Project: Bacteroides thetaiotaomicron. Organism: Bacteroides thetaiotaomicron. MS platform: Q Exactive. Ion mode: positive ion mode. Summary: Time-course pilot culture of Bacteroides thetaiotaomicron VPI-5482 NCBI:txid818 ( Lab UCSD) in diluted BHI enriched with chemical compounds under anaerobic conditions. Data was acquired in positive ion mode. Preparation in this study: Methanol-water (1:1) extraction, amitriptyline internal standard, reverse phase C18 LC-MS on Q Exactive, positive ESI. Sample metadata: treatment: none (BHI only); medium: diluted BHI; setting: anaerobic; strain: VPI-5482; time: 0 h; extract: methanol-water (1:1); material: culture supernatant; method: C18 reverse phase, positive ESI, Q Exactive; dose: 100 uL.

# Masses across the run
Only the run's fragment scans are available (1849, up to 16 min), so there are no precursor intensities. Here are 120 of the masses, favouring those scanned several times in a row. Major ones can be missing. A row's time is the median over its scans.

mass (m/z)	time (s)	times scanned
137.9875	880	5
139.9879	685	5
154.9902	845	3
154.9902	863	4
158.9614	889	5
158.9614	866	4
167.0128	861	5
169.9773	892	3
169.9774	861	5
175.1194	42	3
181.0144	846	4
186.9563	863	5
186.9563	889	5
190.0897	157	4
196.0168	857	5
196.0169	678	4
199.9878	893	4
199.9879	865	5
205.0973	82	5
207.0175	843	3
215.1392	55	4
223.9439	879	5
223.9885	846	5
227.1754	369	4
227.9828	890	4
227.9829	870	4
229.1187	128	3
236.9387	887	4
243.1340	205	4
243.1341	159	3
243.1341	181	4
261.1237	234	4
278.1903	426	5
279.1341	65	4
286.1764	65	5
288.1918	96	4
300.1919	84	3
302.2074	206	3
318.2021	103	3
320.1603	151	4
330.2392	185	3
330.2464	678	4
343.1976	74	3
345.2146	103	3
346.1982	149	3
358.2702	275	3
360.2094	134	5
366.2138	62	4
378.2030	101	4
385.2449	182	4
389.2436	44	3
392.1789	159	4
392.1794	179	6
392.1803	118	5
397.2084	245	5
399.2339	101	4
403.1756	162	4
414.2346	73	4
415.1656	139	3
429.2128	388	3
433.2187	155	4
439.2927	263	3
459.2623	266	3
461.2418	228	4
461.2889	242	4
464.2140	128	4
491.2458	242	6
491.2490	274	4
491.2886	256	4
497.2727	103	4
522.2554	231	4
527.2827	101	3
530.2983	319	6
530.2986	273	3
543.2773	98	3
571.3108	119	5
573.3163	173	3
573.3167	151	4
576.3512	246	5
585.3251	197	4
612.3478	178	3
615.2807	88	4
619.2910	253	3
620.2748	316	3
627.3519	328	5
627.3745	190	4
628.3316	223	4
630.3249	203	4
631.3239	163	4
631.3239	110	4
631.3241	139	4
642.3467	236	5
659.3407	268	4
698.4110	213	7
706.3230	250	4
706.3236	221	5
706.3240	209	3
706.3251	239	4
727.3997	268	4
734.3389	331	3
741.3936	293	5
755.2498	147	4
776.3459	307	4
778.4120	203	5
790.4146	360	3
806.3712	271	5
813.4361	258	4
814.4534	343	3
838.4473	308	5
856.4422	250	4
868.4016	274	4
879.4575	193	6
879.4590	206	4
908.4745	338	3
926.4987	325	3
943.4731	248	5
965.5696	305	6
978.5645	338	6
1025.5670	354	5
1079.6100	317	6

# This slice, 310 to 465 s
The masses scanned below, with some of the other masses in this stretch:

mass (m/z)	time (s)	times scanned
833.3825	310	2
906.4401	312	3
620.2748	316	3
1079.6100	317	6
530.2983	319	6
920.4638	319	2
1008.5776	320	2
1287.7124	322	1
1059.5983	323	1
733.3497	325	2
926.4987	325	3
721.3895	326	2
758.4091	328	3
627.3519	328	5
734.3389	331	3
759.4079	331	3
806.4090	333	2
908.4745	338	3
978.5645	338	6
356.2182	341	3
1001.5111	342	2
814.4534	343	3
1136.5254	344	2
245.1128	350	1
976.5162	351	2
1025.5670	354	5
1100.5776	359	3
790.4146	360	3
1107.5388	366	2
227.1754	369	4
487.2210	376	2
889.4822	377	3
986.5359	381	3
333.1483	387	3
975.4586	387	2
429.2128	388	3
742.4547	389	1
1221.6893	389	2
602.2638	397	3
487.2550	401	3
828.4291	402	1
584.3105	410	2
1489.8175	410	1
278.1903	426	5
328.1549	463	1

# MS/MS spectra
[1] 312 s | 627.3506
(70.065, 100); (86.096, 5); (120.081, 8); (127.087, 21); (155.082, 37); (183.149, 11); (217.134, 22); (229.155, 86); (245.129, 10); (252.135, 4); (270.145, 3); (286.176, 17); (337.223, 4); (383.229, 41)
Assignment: Likely Isoleucine, L-prolyl-phenylalanyl-prolylglycyl-prolyl-, CCC(C)C(NC(=O)C1CCCN1C(=O)CNC(=O)C1CCCN1C(=O)C(Cc1ccccc1)NC(=O)C1CCCN1)C(=O)O or a close isomer (C32H46N6O7, [M+H]+). Estimated probability 0.74. Class: Polypeptides.
Peak formulas, by exact mass: 70.065 = C4H8N+; 86.096 = C5H12N+; 120.081 = C8H10N+; 127.087 = C6H11N2O+; 155.082 = C7H11N2O2+; 183.149 = C10H19N2O+; 217.134 = C13H17N2O+; 229.155 = C11H21N2O3+; 245.129 = C14H17N2O2+; 286.176 = C13H24N3O4+; 383.229 = C18H31N4O5+

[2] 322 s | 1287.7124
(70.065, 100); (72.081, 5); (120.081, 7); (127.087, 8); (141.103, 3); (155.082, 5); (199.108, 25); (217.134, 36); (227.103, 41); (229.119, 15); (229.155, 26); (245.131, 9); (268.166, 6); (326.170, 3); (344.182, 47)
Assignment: Low-mass fragments fit 127.087 C6H11N2O+, 120.081 C8H10N+, 70.065 C4H8N+. Formula: undetermined. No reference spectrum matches.

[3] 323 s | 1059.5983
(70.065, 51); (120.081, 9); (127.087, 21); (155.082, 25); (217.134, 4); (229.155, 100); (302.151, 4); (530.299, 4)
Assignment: Low-mass fragments fit 155.082 C7H11N2O2+, 127.087 C6H11N2O+, 120.081 C8H10N+, 70.065 C4H8N+. Formula: undetermined. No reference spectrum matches.

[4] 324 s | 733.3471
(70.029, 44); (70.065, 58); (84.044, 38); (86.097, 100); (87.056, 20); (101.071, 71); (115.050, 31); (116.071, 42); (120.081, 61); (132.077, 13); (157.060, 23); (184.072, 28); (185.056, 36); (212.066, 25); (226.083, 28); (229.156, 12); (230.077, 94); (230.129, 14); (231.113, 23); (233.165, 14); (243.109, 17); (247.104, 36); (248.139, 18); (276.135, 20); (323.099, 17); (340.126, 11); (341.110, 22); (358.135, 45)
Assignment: Low-mass fragments fit 157.060 C6H9N2O3+, 120.081 C8H10N+, 116.071 C5H10NO2+, 115.050 C4H7N2O2+, 101.071 C4H9N2O+, 87.056 C3H7N2O+, 86.097 C5H12N+, 84.044 C4H6NO+, 70.065 C4H8N+, 70.029 C3H4NO+. Formula: undetermined. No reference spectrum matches.

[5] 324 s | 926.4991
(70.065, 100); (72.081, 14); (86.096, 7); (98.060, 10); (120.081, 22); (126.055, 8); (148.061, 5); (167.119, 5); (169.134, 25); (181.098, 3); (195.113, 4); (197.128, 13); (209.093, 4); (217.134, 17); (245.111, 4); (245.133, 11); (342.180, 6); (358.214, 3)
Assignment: Tentatively CCC(C)C(NC(=O)C(Cc1ccccc1)NC(=O)C1CCCN1C(=O)C1CCCN1C(=O)C(N)C(C)C)C(=O)NC(CCC(N)=O)C(=O)N1CCCC1C(=O)NC(CCC(=O)O)C(=O)O or a related isomer (C45H67N9O12, [M+H]+). Estimated probability 0.52.
Peak formulas, by exact mass: 70.065 = C4H8N+; 72.081 = C4H10N+; 86.096 = C5H12N+; 98.060 = C5H8NO+; 120.081 = C8H10N+; 126.055 = C6H8NO2+; 167.119 = C9H15N2O+; 169.134 = C9H17N2O+; 197.128 = C10H17N2O2+; 209.093 = C10H13N2O3+; 217.134 = C13H17N2O+; 245.133 = C19H17+
Ranked candidates for C45H67N9O12 [M+H]+: CCC(C)C(NC(=O)C(Cc1ccccc1)NC(=O)C1CCCN1C(=O)C1CCCN1C(=O)C(N)C(C)C)C(=O)NC(CCC(N)=O)C(=O)N1CCCC1C(=O)NC(CCC(=O)O)C(=O)O 0.15; CC(C)CC(NC(=O)C(Cc1ccccc1)NC(=O)C1CCCN1C(=O)C1CCCN1C(=O)C(N)C(C)C)C(=O)NC(CCC(N)=O)C(=O)N1CCCC1C(=O)NC(CCC(=O)O)C(=O)O (in silico) 0.04; other 0.81

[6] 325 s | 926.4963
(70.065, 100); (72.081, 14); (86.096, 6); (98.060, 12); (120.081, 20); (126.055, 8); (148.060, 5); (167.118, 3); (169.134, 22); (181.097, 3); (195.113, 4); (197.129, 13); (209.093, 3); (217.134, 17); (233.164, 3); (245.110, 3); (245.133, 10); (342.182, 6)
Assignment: Tentatively CCC(C)C(NC(=O)C(Cc1ccccc1)NC(=O)C1CCCN1C(=O)C1CCCN1C(=O)C(N)C(C)C)C(=O)NC(CCC(N)=O)C(=O)N1CCCC1C(=O)NC(CCC(=O)O)C(=O)O or a related isomer (C45H67N9O12, [M+H]+). Estimated probability 0.52.
Peak formulas, by exact mass: 70.065 = C4H8N+; 72.081 = C4H10N+; 86.096 = C5H12N+; 98.060 = C5H8NO+; 120.081 = C8H10N+; 126.055 = C6H8NO2+; 148.060 = C5H10NO4+; 169.134 = C9H17N2O+; 197.129 = C10H17N2O2+; 217.134 = C13H17N2O+; 245.133 = C19H17+; 342.182 = C19H24N3O3+
Ranked candidates for C45H67N9O12 [M+H]+: CCC(C)C(NC(=O)C(Cc1ccccc1)NC(=O)C1CCCN1C(=O)C1CCCN1C(=O)C(N)C(C)C)C(=O)NC(CCC(N)=O)C(=O)N1CCCC1C(=O)NC(CCC(=O)O)C(=O)O 0.15; CC(C)CC(NC(=O)C(Cc1ccccc1)NC(=O)C1CCCN1C(=O)C1CCCN1C(=O)C(N)C(C)C)C(=O)NC(CCC(N)=O)C(=O)N1CCCC1C(=O)NC(CCC(=O)O)C(=O)O (in silico) 0.04; other 0.81

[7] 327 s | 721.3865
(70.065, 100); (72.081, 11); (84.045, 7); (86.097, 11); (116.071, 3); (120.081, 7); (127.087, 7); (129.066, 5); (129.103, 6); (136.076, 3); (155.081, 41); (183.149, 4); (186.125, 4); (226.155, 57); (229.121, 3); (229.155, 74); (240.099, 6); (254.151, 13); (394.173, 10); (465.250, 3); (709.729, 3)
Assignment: Tentative composition C33H53N8O10+. Estimated probability 0.63.
Peak formulas, by exact mass: 70.065 = C4H8N+; 72.081 = C4H10N+; 84.045 = C4H6NO+; 86.097 = C5H12N+; 120.081 = C8H10N+; 127.087 = C6H11N2O+; 129.066 = C5H9N2O2+; 129.103 = C6H13N2O+; 155.081 = C7H11N2O2+; 186.125 = C8H16N3O2+; 226.155 = C11H20N3O2+; 229.155 = C11H21N2O3+; 254.151 = C12H20N3O3+; 394.173 = C17H24N5O6+

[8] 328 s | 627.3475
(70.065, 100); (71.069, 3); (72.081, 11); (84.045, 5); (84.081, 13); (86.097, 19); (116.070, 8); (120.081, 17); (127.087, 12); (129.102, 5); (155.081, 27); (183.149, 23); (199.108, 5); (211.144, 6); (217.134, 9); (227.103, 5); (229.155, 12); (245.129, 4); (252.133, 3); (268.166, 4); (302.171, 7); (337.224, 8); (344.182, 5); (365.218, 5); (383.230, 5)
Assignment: Tentatively Isoleucine, L-prolyl-phenylalanyl-prolylglycyl-prolyl-, CCC(C)C(NC(=O)C1CCCN1C(=O)CNC(=O)C1CCCN1C(=O)C(Cc1ccccc1)NC(=O)C1CCCN1)C(=O)O or a related isomer (C32H46N6O7, [M+H]+). A better scan would help confirm this. Estimated probability 0.52.
Peak formulas, by exact mass: 70.065 = C4H8N+; 72.081 = C4H10N+; 84.045 = C4H6NO+; 84.081 = C5H10N+; 86.097 = C5H12N+; 116.070 = C5H10NO2+; 120.081 = C8H10N+; 127.087 = C6H11N2O+; 129.102 = C6H13N2O+; 155.081 = C7H11N2O2+; 183.149 = C10H19N2O+; 199.108 = C9H15N2O3+; 211.144 = C11H19N2O2+; 217.134 = C13H17N2O+; 229.155 = C11H21N2O3+; 245.129 = C14H17N2O2+; 302.171 = C13H24N3O5+; 337.224 = C17H29N4O3+; 344.182 = C15H26N3O6+; 365.218 = C18H29N4O4+; 383.230 = C18H31N4O5+

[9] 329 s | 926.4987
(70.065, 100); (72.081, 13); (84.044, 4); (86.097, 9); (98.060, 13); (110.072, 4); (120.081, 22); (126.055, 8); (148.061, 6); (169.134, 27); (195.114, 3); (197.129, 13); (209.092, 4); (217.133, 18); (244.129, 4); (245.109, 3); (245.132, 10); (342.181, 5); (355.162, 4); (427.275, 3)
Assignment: Tentatively CCC(C)C(NC(=O)C(Cc1ccccc1)NC(=O)C1CCCN1C(=O)C1CCCN1C(=O)C(N)C(C)C)C(=O)NC(CCC(N)=O)C(=O)N1CCCC1C(=O)NC(CCC(=O)O)C(=O)O or a related isomer (C45H67N9O12, [M+H]+). Estimated probability 0.52.
Peak formulas, by exact mass: 70.065 = C4H8N+; 72.081 = C4H10N+; 84.044 = C4H6NO+; 86.097 = C5H12N+; 98.060 = C5H8NO+; 110.072 = C5H8N3+; 120.081 = C8H10N+; 126.055 = C6H8NO2+; 148.061 = C5H10NO4+; 169.134 = C9H17N2O+; 197.129 = C10H17N2O2+; 209.092 = C10H13N2O3+; 217.133 = C13H17N2O+; 244.129 = C10H18N3O4+; 342.181 = C19H24N3O3+
Ranked candidates for C45H67N9O12 [M+H]+: CCC(C)C(NC(=O)C(Cc1ccccc1)NC(=O)C1CCCN1C(=O)C1CCCN1C(=O)C(N)C(C)C)C(=O)NC(CCC(N)=O)C(=O)N1CCCC1C(=O)NC(CCC(=O)O)C(=O)O 0.15; CC(C)CC(NC(=O)C(Cc1ccccc1)NC(=O)C1CCCN1C(=O)C1CCCN1C(=O)C(N)C(C)C)C(=O)NC(CCC(N)=O)C(=O)N1CCCC1C(=O)NC(CCC(=O)O)C(=O)O (in silico) 0.04; other 0.81

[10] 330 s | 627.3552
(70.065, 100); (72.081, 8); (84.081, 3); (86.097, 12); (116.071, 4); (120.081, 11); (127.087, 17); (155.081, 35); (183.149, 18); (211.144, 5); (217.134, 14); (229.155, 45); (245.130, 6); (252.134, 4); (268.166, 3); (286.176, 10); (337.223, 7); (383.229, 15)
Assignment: Low-mass fragments fit 155.081 C7H11N2O2+, 127.087 C6H11N2O+, 120.081 C8H10N+, 86.097 C5H12N+, 72.081 C4H10N+, 70.065 C4H8N+. Ranked ion formulas (unconfirmed): C37H47N4O5+, score 0.11. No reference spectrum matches.

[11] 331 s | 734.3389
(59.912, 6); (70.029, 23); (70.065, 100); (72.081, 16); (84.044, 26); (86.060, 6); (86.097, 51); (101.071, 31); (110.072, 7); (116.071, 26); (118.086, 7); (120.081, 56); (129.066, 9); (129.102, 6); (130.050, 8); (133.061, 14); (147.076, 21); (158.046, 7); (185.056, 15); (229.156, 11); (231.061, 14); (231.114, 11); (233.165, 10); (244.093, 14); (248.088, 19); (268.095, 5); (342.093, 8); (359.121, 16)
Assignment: Tentative composition C33H48N7O12+. Estimated probability 0.81.
Peak formulas, by exact mass: 70.029 = C3H4NO+; 70.065 = C4H8N+; 72.081 = C4H10N+; 84.044 = C4H6NO+; 86.060 = C4H8NO+; 86.097 = C5H12N+; 101.071 = C4H9N2O+; 110.072 = C5H8N3+; 116.071 = C5H10NO2+; 118.086 = C5H12NO2+; 120.081 = C8H10N+; 129.066 = C5H9N2O2+; 129.102 = C6H13N2O+; 130.050 = C5H8NO3+; 133.061 = C4H9N2O3+; 147.076 = C5H11N2O3+; 158.046 = C7H4N5+; 185.056 = C7H9N2O4+; 231.061 = C8H11N2O6+; 231.114 = C13H15N2O2+; 233.165 = C14H21N2O+; 244.093 = C9H14N3O5+; 268.095 = C12H10N7O+

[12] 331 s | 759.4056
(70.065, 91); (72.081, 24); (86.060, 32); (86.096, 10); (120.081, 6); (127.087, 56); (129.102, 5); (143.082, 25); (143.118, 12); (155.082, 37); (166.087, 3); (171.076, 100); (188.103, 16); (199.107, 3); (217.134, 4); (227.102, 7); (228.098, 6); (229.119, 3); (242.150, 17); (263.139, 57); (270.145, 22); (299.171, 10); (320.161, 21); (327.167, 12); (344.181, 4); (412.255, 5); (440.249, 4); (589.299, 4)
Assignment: Low-mass fragments fit 171.076 C7H11N2O3+, 155.082 C7H11N2O2+, 143.118 C7H15N2O+, 143.082 C6H11N2O2+, 129.102 C6H13N2O+, 127.087 C6H11N2O+, 120.081 C8H10N+, 86.096 C5H12N+, 86.060 C4H8NO+, 72.081 C4H10N+, 70.065 C4H8N+. Formula: undetermined. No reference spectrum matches.

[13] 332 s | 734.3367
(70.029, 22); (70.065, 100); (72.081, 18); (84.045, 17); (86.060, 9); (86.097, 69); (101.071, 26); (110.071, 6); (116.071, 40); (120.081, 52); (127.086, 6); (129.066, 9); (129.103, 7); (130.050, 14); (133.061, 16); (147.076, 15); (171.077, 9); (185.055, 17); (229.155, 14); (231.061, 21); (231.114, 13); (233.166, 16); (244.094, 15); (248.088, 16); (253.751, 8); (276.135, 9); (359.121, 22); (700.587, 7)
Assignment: Likely formula C33H47N7O12 ([M+H]+, ion C33H48N7O12+). Estimated probability 0.79.
Peak formulas, by exact mass: 70.029 = C3H4NO+; 70.065 = C4H8N+; 72.081 = C4H10N+; 84.045 = C4H6NO+; 86.060 = C4H8NO+; 86.097 = C5H12N+; 101.071 = C4H9N2O+; 110.071 = C5H8N3+; 116.071 = C5H10NO2+; 120.081 = C8H10N+; 127.086 = C6H11N2O+; 129.066 = C5H9N2O2+; 129.103 = C6H13N2O+; 130.050 = C5H8NO3+; 133.061 = C4H9N2O3+; 147.076 = C5H11N2O3+; 171.077 = C7H11N2O3+; 185.055 = C7H9N2O4+; 229.155 = C11H21N2O3+; 231.061 = C8H11N2O6+; 233.166 = C14H21N2O+; 248.088 = C8H14N3O6+; 276.135 = C14H18N3O3+

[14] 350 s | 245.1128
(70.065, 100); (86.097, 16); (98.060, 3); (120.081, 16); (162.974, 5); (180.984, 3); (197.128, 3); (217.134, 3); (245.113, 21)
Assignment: Tentatively Prolylglutamic acid, O=C(O)CCC(NC(=O)C1CCCN1)C(=O)O or a related isomer (C10H16N2O5, [M+H]+). Estimated probability 0.50. Class: Carboxylic acids and derivatives.
Peak formulas, by exact mass: 70.065 = C4H8N+; 86.097 = C5H12N+; 120.081 = C8H10N+; 245.113 = C10H17N2O5+ (precursor)

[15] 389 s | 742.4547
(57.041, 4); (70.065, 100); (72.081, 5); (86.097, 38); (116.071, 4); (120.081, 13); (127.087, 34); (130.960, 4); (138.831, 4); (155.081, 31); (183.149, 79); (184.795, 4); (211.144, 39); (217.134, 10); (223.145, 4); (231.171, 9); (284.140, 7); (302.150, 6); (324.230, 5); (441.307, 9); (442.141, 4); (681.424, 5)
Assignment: Low-mass fragments fit 155.081 C7H11N2O2+, 127.087 C6H11N2O+, 120.081 C8H10N+, 86.097 C5H12N+, 70.065 C4H8N+. Formula: undetermined. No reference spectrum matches.

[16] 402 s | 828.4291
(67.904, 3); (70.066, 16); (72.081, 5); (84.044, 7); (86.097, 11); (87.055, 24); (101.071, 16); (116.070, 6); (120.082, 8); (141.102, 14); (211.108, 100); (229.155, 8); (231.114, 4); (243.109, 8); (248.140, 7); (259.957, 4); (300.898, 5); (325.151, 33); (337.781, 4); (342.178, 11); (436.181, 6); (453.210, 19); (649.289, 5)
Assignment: Low-mass fragments fit 141.102 C7H13N2O+, 116.070 C5H10NO2+, 101.071 C4H9N2O+, 87.055 C3H7N2O+, 86.097 C5H12N+, 84.044 C4H6NO+, 70.066 C4H8N+. Formula: undetermined. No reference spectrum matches.

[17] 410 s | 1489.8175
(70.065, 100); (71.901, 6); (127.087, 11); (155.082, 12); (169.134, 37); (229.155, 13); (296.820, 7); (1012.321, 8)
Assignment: Low-mass fragments fit 169.134 C9H17N2O+, 127.087 C6H11N2O+, 70.065 C4H8N+. Formula: undetermined. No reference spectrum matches.

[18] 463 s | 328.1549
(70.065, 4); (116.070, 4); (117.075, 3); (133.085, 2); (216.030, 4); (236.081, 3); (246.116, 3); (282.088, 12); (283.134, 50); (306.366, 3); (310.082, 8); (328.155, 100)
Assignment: Likely formula C14H27NO4S ([M+Na]+, ion C14H27NNaO4S+). Estimated probability 0.89. Class: Carboxylic acids and derivatives. Another ion of the same compound would help confirm this.
Peak formulas, by exact mass: 70.065 = C4H8N+; 116.070 = C5H10NO2+; 216.030 = C6H11NNaO4S+; 246.116 = C11H20NO3S+ (loss of C3H7NaO); 283.134 = C13H24NaO3S+ (loss of CH3NO); 328.155 = C14H27NNaO4S+ (precursor)

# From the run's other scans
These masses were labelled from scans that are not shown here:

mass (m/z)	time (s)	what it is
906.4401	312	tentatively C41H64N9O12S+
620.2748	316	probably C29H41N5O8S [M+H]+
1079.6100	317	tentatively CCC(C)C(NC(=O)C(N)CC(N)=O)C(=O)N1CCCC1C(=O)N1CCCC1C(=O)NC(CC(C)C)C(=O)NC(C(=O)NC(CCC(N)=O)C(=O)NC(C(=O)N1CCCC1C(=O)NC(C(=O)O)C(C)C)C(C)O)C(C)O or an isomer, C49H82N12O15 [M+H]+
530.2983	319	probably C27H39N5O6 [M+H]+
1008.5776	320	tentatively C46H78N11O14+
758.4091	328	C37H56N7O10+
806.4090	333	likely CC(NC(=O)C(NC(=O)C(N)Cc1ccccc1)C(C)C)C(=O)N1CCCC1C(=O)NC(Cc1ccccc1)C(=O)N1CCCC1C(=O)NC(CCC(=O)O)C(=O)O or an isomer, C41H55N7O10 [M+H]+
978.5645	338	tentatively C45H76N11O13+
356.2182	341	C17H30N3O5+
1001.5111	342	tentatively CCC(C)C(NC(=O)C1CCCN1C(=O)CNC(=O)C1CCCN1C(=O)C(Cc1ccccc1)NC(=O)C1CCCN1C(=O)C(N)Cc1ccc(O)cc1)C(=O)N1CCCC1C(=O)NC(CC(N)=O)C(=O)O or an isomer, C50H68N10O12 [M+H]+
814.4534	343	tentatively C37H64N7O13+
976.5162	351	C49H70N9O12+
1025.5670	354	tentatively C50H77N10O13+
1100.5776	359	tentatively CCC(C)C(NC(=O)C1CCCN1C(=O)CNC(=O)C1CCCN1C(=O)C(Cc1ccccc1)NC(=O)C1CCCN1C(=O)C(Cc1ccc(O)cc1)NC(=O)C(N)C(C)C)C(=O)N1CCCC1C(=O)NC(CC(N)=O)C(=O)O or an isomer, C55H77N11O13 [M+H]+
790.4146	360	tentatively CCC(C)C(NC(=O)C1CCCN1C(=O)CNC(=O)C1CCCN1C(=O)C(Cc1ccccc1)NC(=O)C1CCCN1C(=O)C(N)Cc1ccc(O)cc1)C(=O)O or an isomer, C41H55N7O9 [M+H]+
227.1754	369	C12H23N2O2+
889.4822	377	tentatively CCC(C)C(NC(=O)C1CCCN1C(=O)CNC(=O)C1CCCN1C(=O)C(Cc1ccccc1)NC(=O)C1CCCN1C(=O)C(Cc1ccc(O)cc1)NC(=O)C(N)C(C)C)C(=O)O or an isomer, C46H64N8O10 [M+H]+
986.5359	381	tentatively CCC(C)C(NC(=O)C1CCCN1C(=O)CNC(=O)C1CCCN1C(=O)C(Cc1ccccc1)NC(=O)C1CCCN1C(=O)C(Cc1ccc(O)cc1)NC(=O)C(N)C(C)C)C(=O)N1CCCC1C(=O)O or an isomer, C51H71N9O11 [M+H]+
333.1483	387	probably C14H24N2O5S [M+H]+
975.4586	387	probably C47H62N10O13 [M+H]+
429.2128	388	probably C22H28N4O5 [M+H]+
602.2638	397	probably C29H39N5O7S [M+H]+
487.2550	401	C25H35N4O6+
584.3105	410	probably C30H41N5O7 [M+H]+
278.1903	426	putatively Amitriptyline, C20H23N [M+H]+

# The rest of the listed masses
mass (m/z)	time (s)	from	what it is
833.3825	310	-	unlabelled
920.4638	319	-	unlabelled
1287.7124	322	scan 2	unlabelled
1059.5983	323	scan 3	unlabelled
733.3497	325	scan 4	unlabelled
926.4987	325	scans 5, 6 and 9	tentatively CCC(C)C(NC(=O)C(Cc1ccccc1)NC(=O)C1CCCN1C(=O)C1CCCN1C(=O)C(N)C(C)C)C(=O)NC(CCC(N)=O)C(=O)N1CCCC1C(=O)NC(CCC(=O)O)C(=O)O or an isomer, C45H67N9O12 [M+H]+
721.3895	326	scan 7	tentatively C33H53N8O10+
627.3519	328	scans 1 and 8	likely Isoleucine, L-prolyl-phenylalanyl-prolylglycyl-prolyl- or an isomer, C32H46N6O7 [M+H]+
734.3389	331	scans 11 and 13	probably C33H47N7O12 [M+H]+
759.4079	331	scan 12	unlabelled
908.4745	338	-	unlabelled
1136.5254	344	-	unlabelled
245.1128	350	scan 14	tentatively Prolylglutamic acid or an isomer, C10H16N2O5 [M+H]+
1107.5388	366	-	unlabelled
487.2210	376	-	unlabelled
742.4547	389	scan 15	unlabelled
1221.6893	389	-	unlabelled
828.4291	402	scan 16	unlabelled
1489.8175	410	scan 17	unlabelled
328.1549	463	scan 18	probably C14H27NO4S [M+Na]+